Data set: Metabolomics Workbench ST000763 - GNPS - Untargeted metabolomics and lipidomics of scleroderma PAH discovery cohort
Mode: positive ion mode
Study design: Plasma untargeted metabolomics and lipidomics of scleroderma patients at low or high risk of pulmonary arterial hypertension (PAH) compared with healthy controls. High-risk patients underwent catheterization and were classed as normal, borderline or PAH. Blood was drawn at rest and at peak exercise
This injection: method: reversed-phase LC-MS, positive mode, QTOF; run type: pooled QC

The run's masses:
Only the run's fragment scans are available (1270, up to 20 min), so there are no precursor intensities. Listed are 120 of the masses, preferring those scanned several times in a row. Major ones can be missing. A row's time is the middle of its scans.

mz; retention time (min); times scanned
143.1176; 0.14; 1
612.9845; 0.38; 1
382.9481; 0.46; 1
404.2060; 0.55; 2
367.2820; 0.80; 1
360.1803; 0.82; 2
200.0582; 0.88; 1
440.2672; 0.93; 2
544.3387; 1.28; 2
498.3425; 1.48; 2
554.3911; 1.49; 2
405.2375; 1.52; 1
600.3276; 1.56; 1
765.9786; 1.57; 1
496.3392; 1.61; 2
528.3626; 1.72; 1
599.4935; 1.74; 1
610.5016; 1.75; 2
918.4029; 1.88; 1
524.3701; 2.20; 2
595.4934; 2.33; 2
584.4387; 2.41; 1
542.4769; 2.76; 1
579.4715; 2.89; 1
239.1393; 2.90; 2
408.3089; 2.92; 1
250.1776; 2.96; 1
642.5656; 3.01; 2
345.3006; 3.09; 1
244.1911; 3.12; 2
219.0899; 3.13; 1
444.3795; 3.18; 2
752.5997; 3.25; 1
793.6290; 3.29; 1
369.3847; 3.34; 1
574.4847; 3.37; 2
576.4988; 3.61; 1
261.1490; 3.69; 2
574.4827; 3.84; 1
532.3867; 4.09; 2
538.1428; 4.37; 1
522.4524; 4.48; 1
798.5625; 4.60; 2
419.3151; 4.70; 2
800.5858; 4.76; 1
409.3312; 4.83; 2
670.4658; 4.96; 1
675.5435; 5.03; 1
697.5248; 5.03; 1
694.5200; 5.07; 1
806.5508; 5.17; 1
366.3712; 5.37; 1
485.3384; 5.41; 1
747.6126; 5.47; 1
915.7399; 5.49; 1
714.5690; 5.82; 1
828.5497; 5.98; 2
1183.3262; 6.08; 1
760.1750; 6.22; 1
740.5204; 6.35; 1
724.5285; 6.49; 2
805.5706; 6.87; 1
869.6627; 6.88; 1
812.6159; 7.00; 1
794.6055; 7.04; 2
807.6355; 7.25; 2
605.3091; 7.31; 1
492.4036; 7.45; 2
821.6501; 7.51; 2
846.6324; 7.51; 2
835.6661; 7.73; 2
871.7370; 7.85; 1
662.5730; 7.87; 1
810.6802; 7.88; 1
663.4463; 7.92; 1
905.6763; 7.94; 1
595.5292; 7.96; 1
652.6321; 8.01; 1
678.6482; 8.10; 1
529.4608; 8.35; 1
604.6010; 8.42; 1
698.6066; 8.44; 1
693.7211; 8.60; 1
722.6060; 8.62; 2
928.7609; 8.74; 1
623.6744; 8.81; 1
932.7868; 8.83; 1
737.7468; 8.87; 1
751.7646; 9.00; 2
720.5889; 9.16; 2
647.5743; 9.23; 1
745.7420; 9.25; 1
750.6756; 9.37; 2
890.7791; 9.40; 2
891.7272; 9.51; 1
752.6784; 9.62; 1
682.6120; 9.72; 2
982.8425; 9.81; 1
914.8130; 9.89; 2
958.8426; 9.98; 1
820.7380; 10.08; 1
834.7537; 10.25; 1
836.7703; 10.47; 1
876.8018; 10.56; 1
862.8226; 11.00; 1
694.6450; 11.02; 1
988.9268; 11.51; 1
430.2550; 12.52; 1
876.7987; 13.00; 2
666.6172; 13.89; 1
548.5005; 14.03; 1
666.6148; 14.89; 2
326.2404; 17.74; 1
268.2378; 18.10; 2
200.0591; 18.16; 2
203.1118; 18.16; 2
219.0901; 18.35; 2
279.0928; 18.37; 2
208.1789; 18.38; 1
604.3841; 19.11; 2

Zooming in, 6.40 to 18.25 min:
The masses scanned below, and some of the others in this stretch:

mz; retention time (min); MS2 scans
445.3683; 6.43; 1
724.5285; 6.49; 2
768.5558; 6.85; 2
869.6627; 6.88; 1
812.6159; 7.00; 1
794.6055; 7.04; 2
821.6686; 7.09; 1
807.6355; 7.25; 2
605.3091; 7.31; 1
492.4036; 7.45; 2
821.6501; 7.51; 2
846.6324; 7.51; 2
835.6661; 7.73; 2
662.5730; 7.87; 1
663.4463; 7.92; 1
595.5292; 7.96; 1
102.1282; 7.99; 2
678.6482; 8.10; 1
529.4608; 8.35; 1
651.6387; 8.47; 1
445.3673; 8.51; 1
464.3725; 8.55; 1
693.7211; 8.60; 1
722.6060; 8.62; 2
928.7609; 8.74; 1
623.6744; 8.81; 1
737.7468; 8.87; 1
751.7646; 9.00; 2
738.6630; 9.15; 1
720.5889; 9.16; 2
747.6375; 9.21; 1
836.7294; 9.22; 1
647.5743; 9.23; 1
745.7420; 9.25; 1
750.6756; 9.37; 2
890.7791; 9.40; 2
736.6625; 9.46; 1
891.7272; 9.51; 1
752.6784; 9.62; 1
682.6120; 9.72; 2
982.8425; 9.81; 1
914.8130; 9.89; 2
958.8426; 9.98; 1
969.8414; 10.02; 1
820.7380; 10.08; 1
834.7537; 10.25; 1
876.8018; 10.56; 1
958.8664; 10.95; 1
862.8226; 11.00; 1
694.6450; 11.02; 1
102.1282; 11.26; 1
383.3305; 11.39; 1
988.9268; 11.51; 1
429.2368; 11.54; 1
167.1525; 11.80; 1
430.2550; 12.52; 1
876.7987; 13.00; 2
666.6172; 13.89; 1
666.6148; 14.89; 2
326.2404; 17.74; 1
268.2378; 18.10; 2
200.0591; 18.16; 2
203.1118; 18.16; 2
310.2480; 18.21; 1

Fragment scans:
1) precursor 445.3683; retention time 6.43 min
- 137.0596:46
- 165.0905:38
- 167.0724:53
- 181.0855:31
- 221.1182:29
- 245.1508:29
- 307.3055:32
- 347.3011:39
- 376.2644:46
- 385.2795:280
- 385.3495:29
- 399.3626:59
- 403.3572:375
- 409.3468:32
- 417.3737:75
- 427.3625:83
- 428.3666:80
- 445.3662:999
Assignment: Tentative composition C29H49O3+.
Peaks:
  137.0596 C8H9O2+
  165.0905 C10H13O2+
  181.0855 C10H13O3+
  221.1182 C13H17O3+
  385.3495 C27H45O+ loss of C2H4O2
  399.3626 C28H47O+ loss of CH2O2
  403.3572 C27H47O2+ loss of C2H2O
  409.3468 C29H45O+ loss of 2 H2O
  417.3737 C28H49O2+ loss of CO
  428.3666 C29H48O2+•
  445.3662 C29H49O3+ (precursor)

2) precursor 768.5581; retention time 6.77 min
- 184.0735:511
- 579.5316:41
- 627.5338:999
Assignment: Tentative composition C43H79NO8P+. Likely class: Glycerophospholipids. A better scan would help confirm this.
Peaks:
  184.0735 C5H15NO4P+
  627.5338 C41H71O4+

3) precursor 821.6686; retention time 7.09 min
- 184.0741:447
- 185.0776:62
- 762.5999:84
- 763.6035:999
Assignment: Tentative composition C45H94N2O8P+.

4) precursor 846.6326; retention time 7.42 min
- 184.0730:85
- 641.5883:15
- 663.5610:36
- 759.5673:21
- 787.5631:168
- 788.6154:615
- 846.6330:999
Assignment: Tentative composition C48H90NNaO7P+.

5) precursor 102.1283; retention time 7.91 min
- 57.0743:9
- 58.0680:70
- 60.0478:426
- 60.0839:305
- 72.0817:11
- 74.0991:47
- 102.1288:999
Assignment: Tentative composition C6H16N+.

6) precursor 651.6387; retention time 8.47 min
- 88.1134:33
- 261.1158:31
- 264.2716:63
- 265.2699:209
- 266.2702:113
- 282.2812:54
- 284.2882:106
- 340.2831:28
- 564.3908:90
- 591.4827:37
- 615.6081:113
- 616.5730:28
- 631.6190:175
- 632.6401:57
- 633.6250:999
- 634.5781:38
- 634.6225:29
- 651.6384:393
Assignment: Tentative composition C41H83N2O3+. A better scan would help confirm this.

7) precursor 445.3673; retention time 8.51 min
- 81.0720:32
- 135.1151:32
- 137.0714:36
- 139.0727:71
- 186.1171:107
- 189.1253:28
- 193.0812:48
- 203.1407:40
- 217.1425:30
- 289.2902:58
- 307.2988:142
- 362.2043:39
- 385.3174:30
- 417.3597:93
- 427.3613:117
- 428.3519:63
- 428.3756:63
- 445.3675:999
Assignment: Tentative composition C29H49O3+.

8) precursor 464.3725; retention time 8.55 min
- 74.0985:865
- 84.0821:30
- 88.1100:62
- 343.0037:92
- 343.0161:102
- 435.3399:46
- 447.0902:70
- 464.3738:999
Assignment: Tentative composition C28H50NO4+. A better scan would help confirm this.

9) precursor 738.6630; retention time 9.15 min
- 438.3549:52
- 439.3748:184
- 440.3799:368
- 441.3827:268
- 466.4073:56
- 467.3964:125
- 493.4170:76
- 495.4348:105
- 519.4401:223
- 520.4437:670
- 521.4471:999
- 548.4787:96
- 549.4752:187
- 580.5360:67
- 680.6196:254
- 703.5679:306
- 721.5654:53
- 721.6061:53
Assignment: Ion formula C45H88NO6+; adduct and structure open.

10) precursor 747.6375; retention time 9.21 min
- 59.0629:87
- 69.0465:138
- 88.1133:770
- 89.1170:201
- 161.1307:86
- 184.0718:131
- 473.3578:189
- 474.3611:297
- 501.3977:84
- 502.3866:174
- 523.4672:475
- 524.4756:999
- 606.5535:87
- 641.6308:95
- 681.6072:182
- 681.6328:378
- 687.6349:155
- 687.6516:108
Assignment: Tentative composition C49H83N2O3+. This ion alone may not settle the call.

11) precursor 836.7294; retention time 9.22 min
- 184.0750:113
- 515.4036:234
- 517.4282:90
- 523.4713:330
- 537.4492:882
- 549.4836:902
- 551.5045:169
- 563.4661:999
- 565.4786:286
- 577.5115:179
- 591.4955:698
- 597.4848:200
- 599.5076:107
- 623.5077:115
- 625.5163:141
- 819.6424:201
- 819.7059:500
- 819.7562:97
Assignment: Ion formula C51H98NO7+; adduct and structure open. A better scan would help confirm this.

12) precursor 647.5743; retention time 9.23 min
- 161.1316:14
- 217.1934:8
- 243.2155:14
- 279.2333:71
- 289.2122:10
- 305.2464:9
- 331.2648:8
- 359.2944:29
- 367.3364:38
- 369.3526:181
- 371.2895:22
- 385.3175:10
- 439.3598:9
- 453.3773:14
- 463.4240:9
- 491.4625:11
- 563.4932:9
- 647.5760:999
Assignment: Tentatively the lipid CE 18:3 (C45H74O2, [M+H]+).
Peaks:
  279.2333 C18H31O2+
  305.2464 C20H33O2+
  331.2648 C22H35O2+
  359.2944 C24H39O2+
  367.3364 C27H43+
  369.3526 C27H45+
  439.3598 C30H47O2+
  491.4625 C36H59+
  647.5760 C45H75O2+ (precursor)

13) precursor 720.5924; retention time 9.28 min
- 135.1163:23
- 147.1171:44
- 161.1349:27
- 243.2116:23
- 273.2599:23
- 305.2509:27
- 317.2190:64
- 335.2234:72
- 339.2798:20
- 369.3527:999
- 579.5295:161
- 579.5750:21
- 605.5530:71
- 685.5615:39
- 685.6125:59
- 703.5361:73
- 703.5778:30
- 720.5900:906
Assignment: [M+NH4]+ of C47H74O4; best candidate, uncertain: CCCCCC(O)C=CC1C(=O)C=CC1CC=CCCCC(=O)OC1CCC2(C)C(=CCC3C2CCC2(C)C(C(C)CCCC(C)C)CCC32)C1. Likely class: Steroids and steroid derivatives.
Structure candidates for C47H74O4 [M+NH4]+, most likely first:
  CCCCCC(O)C=CC1C(=O)C=CC1CC=CCCCC(=O)OC1CCC2(C)C(=CCC3C2CCC2(C)C(C(C)CCCC(C)C)CCC32)C1, p=0.69
  none of these, p=0.31
Peaks:
  147.1171 C11H15+
  335.2234 C20H31O4+
  369.3527 C27H45+
  605.5530 C39H73O4+
  720.5900 C47H78NO4+ (precursor)

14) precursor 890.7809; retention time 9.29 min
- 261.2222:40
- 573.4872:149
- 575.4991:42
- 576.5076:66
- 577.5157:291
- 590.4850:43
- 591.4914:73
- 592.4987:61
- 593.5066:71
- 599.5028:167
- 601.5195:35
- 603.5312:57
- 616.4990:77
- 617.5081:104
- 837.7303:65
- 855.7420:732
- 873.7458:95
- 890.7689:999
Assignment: Tentative composition C55H104NO7+.
Peaks:
  261.2222 C18H29O+
  573.4872 C37H65O4+
  601.5195 C39H69O4+
  837.7303 C55H97O5+ loss of 2 H2O + NH3
  855.7420 C55H99O6+ loss of H2O + NH3

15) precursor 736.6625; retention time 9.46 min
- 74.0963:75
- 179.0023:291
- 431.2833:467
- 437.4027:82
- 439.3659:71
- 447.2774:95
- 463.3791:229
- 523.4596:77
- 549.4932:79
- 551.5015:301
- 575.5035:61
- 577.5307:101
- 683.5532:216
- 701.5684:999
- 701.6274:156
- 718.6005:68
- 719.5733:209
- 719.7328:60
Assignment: Neutral losses: H2O + NH3 to 701.6274. By mass alone: 74.0963 C4H12N+.

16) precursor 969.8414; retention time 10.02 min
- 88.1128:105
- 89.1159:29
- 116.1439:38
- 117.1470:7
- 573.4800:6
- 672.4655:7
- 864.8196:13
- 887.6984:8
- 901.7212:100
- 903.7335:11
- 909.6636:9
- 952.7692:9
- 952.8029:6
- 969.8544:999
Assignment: By mass alone: 116.1439 C7H18N+, 88.1128 C5H14N+.

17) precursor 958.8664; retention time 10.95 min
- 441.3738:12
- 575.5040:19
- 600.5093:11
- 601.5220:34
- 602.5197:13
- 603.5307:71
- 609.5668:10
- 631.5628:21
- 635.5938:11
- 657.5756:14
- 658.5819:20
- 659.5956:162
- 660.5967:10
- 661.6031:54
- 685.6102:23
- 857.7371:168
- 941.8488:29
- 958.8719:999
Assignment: Tentative composition C61H114NO6+. What was isolated is the M+2 isotope of that ion.

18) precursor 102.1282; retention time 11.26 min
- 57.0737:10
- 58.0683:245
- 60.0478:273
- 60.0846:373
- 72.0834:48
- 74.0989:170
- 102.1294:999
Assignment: Tentative composition C6H16N+. Much of the strong signal is not assigned to this ion.

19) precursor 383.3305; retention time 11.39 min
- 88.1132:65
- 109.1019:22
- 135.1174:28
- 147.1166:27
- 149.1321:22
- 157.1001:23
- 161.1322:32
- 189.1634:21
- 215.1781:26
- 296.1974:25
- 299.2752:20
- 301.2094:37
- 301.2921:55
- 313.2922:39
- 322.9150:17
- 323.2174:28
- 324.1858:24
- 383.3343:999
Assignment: Tentative composition C27H43O+.

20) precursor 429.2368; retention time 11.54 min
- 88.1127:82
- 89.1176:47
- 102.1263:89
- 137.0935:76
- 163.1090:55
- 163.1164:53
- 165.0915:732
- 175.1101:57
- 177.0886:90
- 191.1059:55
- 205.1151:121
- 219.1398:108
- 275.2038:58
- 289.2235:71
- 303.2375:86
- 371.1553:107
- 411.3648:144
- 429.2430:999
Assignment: By mass alone: 88.1127 C5H14N+.

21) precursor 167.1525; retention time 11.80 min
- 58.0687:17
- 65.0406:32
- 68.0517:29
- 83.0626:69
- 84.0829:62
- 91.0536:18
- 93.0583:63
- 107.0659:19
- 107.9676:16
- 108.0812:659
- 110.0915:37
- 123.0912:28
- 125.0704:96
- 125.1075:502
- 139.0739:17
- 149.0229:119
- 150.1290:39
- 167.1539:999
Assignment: Unknown.

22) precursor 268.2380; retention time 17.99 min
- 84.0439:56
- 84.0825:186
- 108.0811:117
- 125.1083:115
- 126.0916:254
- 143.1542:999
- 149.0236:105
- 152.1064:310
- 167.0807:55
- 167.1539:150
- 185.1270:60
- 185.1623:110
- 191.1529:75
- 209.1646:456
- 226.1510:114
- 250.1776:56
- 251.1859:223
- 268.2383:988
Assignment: Neutral losses: C3H9N to 209.1646. By mass alone: 167.1539 C10H19N2+, 143.1542 C8H19N2+, 125.1083 C7H13N2+, 108.0811 C7H10N+, 84.0439 C4H6NO+. Tentative formulas, best first: C15H30N3O+ 0.43.

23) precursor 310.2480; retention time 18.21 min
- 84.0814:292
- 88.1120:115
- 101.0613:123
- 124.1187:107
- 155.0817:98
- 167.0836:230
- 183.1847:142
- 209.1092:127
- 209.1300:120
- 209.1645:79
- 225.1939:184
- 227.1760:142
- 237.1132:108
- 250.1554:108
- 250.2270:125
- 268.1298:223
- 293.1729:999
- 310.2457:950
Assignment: Neutral losses: C2H4O2 to 250.2270. By mass alone: 88.1120 C5H14N+, 84.0814 C5H10N+.

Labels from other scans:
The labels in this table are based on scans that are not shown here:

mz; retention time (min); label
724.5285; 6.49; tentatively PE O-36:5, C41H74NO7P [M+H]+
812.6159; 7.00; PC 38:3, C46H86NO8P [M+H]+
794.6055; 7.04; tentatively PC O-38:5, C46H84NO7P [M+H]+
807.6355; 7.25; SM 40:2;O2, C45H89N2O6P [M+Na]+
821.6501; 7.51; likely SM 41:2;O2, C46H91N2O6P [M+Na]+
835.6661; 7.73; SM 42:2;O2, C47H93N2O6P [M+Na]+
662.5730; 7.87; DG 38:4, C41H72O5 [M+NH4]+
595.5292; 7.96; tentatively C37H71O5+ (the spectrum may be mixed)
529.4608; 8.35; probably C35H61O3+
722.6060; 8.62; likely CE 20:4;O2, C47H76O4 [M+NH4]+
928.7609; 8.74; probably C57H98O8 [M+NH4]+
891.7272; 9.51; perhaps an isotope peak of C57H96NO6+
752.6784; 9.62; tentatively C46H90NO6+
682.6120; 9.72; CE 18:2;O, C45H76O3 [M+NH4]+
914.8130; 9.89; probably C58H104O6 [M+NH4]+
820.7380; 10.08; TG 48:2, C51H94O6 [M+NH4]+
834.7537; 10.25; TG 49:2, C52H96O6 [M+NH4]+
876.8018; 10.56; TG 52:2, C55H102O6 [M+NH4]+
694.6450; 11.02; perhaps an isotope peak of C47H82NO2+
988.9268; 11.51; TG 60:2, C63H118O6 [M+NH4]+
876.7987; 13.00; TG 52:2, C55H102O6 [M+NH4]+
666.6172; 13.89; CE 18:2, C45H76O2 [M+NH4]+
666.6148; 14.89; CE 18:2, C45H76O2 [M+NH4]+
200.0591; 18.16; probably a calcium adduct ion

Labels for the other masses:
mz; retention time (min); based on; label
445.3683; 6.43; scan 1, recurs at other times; tentatively C29H49O3+ (perhaps background, or a peak's tail)
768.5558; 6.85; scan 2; tentatively C43H79NO8P+
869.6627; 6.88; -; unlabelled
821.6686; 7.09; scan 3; tentatively C45H94N2O8P+
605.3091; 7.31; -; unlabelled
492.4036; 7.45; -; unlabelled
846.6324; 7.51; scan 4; tentatively C48H90NNaO7P+
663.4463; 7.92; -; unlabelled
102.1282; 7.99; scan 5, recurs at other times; tentatively C6H16N+ (perhaps background, or a peak's tail)
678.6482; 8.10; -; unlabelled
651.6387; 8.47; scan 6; tentatively C41H83N2O3+
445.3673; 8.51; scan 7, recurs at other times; tentatively C29H49O3+ (perhaps background, or a peak's tail)
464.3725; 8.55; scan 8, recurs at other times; tentatively C28H50NO4+ (perhaps background, or a peak's tail)
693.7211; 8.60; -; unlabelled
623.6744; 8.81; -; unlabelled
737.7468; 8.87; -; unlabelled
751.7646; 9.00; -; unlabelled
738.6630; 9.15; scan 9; probably C45H88NO6+
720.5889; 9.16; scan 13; tentatively CCCCCC(O)C=CC1C(=O)C=CC1CC=CCCCC(=O)OC1CCC2(C)C(=CCC3C2CCC2(C)C(C(C)CCCC(C)C)CCC32)C1, C47H74O4 [M+NH4]+
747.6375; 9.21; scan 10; tentatively C49H83N2O3+
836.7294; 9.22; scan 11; probably C51H98NO7+
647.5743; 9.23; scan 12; tentatively CE 18:3, C45H74O2 [M+H]+
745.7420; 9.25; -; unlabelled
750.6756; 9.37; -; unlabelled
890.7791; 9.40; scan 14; tentatively C55H104NO7+
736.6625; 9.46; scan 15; unlabelled
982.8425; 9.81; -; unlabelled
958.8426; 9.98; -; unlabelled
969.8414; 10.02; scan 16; unlabelled
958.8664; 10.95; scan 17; perhaps an isotope peak of C61H114NO6+
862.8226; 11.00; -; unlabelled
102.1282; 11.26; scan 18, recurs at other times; tentatively C6H16N+ (the spectrum may be mixed) (perhaps background, or a peak's tail)
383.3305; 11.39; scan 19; tentatively C27H43O+
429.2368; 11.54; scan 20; unlabelled
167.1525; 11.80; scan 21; unlabelled
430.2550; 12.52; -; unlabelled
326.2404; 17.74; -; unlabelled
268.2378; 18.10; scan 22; unlabelled
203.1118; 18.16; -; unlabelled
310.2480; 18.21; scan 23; unlabelled